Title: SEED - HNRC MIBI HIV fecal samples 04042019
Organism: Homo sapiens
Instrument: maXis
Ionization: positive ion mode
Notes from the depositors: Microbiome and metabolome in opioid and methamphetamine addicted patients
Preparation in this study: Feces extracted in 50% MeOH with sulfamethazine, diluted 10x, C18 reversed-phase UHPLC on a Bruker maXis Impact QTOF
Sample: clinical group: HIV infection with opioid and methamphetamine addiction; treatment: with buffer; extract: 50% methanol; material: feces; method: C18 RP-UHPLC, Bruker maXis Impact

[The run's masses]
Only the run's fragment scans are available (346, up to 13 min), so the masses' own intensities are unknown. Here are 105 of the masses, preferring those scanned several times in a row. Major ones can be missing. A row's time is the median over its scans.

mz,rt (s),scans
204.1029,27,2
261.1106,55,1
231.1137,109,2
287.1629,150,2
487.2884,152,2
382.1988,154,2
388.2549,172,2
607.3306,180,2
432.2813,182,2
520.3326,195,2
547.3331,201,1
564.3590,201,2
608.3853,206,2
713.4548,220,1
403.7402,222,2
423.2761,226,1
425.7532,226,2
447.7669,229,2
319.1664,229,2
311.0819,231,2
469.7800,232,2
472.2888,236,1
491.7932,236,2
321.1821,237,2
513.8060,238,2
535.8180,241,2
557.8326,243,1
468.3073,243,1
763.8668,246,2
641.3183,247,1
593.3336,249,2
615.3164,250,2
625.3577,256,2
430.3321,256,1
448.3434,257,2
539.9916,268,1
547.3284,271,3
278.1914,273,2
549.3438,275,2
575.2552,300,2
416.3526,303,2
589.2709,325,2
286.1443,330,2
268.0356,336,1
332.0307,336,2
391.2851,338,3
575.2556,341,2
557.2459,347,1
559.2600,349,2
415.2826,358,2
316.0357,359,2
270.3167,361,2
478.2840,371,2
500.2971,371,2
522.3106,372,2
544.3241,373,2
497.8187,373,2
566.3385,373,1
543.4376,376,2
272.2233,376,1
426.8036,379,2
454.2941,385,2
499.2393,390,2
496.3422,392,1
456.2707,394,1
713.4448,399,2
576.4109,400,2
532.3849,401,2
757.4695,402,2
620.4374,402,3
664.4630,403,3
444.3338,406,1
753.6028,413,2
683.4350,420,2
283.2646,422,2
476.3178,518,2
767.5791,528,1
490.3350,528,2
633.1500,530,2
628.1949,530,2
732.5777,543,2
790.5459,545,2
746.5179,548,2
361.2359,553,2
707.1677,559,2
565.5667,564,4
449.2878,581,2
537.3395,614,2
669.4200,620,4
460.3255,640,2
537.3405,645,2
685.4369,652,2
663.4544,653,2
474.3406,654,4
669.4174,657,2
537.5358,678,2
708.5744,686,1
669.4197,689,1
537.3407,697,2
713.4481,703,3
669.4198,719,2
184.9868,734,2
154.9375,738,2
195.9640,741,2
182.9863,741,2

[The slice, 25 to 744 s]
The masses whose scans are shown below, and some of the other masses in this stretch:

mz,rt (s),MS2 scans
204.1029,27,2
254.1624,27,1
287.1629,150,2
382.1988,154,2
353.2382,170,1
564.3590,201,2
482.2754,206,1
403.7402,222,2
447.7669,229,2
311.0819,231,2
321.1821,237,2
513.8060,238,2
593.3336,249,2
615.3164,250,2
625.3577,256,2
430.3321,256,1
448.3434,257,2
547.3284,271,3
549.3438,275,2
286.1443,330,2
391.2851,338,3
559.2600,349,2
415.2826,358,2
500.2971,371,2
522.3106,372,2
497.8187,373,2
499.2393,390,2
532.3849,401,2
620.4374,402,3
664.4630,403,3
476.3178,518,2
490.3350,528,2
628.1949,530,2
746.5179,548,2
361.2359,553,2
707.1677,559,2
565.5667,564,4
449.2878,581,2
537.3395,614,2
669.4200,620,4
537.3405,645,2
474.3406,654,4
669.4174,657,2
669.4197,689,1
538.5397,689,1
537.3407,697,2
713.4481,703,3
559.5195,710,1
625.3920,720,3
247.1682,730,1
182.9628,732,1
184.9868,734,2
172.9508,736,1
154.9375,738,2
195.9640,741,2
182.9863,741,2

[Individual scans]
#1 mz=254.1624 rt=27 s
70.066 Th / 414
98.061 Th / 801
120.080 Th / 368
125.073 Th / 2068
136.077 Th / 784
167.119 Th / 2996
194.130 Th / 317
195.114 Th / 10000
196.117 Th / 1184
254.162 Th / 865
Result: [M+H]+ of C11H19N5O2; a weak lead is Verpacamide A, NC(N)=NCCCC1NC(=O)C2CCCN2C1=O or something close to it. Estimated probability 0.67. Class: Carboxylic acids and derivatives.
Peak assignments:
  254.162 precursor
  195.114 C10H15N2O2+ (loss of CH5N3)
  167.119 C9H15N2O+ (loss of C2H5N3O)
  136.077 C8H10NO+ (loss of C3H10N4O)
  125.073 C6H9N2O+ (loss of C5H11N3O)
  98.061 C5H8NO+ (loss of C6H12N4O)
  70.066 C4H8N+ (loss of C7H12N4O2)

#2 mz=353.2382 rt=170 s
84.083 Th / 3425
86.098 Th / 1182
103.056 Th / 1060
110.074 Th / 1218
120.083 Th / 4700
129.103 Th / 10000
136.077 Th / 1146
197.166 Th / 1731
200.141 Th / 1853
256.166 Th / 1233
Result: Small ions: 86.098 C5H12N+.

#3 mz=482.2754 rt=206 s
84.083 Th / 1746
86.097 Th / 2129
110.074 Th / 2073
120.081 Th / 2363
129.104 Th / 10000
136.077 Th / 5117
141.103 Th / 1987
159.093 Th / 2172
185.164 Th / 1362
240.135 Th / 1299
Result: Small ions: 86.097 C5H12N+, 84.083 C5H10N+. Often a marker: 86.097 (leucine or isoleucine immonium), 84.083 (lysine or pipecolate immonium); isomers are possible.

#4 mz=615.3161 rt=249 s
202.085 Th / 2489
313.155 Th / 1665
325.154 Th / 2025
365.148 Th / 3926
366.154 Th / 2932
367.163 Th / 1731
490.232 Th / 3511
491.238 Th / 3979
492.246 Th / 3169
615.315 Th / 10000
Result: [M+Na]+ of C33H44N4O6; best candidate, uncertain: Urobilinogen, CCC1=C(C)C(Cc2[nH]c(Cc3[nH]c(CC4NC(=O)C(C)=C4CC)c(C)c3CCC(=O)O)c(CCC(=O)O)c2C)NC1=O. Estimated probability 0.60. Class: Tetrapyrroles and derivatives.
Peak assignments:
  615.315 precursor
  490.232 C26H33N3NaO5+ (loss of C7H11NO)
Ranked candidates for C33H44N4O6 [M+Na]+:
  Urobilinogen, CCC1=C(C)C(Cc2[nH]c(Cc3[nH]c(CC4NC(=O)C(C)=C4CC)c(C)c3CCC(=O)O)c(CCC(=O)O)c2C)NC1=O (0.60)
  CCC1=C(C)C(Cc2[nH]c(Cc3[nH]c(CC4NC(=O)C(CC)=C4C)c(C)c3CCC(=O)O)c(CCC(=O)O)c2C)NC1=O (0.05)
  other (0.35)

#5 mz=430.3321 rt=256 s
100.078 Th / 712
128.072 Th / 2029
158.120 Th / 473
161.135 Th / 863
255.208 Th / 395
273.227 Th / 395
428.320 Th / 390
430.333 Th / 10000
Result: Ion formula C27H44NO3+; adduct and structure open. A better scan would help confirm this. Estimated probability 0.96.
Peak assignments:
  430.333 precursor
  161.135 C12H17+
  158.120 C8H16NO2+
  128.072 C6H10NO2+

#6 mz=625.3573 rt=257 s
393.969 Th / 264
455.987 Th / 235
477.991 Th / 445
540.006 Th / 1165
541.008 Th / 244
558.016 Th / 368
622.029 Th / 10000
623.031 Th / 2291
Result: Best ion formula, uncertain: C34H49N4O7+. A better scan would help confirm this. Much of the strong signal is not assigned to this ion.

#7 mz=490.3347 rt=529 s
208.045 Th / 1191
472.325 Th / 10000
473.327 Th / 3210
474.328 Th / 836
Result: Losses from the precursor: H2O to 472.325. Ranked ion formulas (unconfirmed): C25H49NO6P+ 0.40.

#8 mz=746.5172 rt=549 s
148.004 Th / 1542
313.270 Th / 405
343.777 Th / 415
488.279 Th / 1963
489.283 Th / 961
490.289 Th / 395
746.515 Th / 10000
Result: Ranked ion formulas (unconfirmed): C43H73NO7P+ 0.09.

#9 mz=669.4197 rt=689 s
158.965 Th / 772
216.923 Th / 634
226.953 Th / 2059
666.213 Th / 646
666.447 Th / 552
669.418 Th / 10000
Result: Ion formula C34H62NaO11+; adduct and structure open. Another ion of the same compound would help confirm this.

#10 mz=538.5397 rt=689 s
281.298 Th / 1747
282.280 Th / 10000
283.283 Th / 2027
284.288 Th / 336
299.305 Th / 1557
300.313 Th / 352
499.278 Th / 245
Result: Best ion formula, uncertain: C34H69N2O2+. What was isolated is the M+1 isotope of that ion. Estimated probability 0.66.

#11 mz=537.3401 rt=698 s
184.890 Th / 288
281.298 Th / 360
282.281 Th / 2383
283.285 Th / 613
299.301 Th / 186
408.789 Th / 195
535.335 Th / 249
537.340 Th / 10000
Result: Best ion formula, uncertain: C28H50NaO8+. Another ion of the same compound would help confirm this.

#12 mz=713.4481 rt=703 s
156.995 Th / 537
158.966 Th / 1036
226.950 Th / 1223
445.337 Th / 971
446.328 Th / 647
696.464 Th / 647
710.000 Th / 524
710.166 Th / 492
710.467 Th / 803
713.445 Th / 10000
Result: Ion formula C36H66NaO12+; adduct and structure open. Another ion of the same compound would help confirm this.

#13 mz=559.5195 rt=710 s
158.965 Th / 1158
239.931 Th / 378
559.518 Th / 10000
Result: Likely inorganic or metal-containing ion. A better scan would help confirm this. Estimated probability 0.78.

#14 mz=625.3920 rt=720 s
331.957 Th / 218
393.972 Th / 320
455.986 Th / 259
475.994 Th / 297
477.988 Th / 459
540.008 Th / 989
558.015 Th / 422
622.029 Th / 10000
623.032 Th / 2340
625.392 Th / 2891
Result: Ion formula C32H58NaO10+; adduct and structure open. Another ion of the same compound would help confirm this. Much of the strong signal is not assigned to this ion.

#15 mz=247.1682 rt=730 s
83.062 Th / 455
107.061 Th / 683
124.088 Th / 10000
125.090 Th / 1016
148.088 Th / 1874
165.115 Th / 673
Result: Best ion formula, uncertain: C12H19N6+. Estimated probability 0.74.
Peak assignments:
  165.115 C8H13N4+ (loss of C4H6N2)
  148.088 C8H10N3+ (loss of C4H9N3)
  124.088 C6H10N3+ (loss of C6H9N3)
  107.061 C6H7N2+ (loss of C6H12N4)
  83.062 C4H7N2+ (loss of C8H12N4)

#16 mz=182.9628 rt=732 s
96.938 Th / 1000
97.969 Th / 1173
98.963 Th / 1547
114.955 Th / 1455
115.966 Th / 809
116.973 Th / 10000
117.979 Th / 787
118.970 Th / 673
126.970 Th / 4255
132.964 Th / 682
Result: Likely inorganic or metal-containing ion. Estimated probability 0.80.

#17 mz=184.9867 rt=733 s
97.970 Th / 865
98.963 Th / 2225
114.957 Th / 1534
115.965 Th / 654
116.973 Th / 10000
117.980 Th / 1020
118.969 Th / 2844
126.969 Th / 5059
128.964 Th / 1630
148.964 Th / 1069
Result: Likely inorganic or metal-containing ion. Estimated probability 0.80.

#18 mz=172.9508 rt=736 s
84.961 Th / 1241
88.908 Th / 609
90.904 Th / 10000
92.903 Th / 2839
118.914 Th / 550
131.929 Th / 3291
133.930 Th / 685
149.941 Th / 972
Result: Likely inorganic or metal-containing ion. Estimated probability 0.80.

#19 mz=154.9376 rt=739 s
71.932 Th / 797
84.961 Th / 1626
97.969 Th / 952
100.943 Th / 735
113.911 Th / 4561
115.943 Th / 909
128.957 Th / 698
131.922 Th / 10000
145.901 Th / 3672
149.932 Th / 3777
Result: Likely inorganic or metal-containing ion. Estimated probability 0.80.

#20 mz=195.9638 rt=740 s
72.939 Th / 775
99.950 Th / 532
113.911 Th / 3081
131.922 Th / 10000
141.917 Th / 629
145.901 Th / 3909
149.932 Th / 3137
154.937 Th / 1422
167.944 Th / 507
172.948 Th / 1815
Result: Likely inorganic or metal-containing ion. Estimated probability 0.80.

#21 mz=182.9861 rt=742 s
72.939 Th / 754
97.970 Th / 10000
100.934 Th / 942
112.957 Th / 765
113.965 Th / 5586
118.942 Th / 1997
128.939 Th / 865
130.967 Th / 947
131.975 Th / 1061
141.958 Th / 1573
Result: Likely inorganic or metal-containing ion. Estimated probability 0.80.

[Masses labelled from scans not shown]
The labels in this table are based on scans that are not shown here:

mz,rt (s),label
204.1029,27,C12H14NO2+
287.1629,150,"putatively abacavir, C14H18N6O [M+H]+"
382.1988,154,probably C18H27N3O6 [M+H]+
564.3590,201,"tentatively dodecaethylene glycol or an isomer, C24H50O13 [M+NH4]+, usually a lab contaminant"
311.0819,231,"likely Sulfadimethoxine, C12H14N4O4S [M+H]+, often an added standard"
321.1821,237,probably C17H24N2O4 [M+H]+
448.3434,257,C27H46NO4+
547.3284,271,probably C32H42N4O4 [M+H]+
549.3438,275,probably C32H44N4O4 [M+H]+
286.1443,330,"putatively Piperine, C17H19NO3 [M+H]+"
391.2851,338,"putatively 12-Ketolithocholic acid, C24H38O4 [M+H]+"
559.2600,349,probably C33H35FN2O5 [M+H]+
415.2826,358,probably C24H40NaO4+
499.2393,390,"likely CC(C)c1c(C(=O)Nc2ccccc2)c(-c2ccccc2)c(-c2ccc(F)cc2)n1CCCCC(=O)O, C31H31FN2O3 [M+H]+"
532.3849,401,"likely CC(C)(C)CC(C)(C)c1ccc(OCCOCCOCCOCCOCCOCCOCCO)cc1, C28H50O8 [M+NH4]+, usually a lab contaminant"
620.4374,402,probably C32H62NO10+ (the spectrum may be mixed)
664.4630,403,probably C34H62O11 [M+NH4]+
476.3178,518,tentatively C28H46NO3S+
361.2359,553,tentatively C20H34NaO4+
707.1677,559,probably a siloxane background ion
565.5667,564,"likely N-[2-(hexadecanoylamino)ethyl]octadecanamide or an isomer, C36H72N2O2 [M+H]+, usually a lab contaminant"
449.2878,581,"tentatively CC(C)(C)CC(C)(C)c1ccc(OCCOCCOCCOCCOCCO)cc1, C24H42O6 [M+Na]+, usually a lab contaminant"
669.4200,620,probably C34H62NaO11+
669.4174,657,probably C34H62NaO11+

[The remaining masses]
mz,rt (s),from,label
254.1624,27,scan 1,"tentatively Verpacamide A or an isomer, C11H19N5O2 [M+H]+"
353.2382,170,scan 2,unknown
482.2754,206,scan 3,unknown
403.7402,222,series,"likely an ethoxylated polymer, in a series with steps of C2H4O"
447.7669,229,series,"likely an ethoxylated polymer, in a series with steps of C2H4O"
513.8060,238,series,"likely an ethoxylated polymer, in a series with steps of C2H4O"
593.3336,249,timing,probably [M+H]+ of the molecule that gives 615.3164 (tentatively Urobilinogen)
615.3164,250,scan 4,"tentatively Urobilinogen, C33H44N4O6 [M+Na]+"
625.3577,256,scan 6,tentatively C34H49N4O7+ (the spectrum may be mixed)
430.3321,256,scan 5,probably C27H44NO3+
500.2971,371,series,"likely an ethoxylated polymer, in a series with steps of C2H4O"
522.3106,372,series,"likely an ethoxylated polymer, in a series with steps of C2H4O"
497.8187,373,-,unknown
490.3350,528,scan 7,unknown
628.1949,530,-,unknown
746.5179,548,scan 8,unknown
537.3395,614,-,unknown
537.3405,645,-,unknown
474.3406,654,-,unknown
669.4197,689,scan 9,probably C34H62NaO11+
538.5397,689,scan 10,perhaps an isotope peak of C34H69N2O2+
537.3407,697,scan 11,tentatively C28H50NaO8+
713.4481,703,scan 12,probably C36H66NaO12+
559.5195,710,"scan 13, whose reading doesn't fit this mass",unknown
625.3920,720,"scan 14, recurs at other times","probably C32H58NaO10+ (the spectrum may be mixed) (perhaps background, or a peak's tail)"
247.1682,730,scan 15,tentatively C12H19N6+
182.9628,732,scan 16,probably an inorganic or metal-containing ion
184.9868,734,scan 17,probably an inorganic or metal-containing ion
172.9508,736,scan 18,probably an inorganic or metal-containing ion
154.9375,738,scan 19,probably an inorganic or metal-containing ion
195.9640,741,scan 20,probably an inorganic or metal-containing ion
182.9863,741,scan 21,probably an inorganic or metal-containing ion

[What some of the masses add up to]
- At 250 s, 2 masses probably come from one molecule, tentatively Urobilinogen (C33H44N4O6): 615.3164 [M+Na]+ and 593.3336 [M+H]+.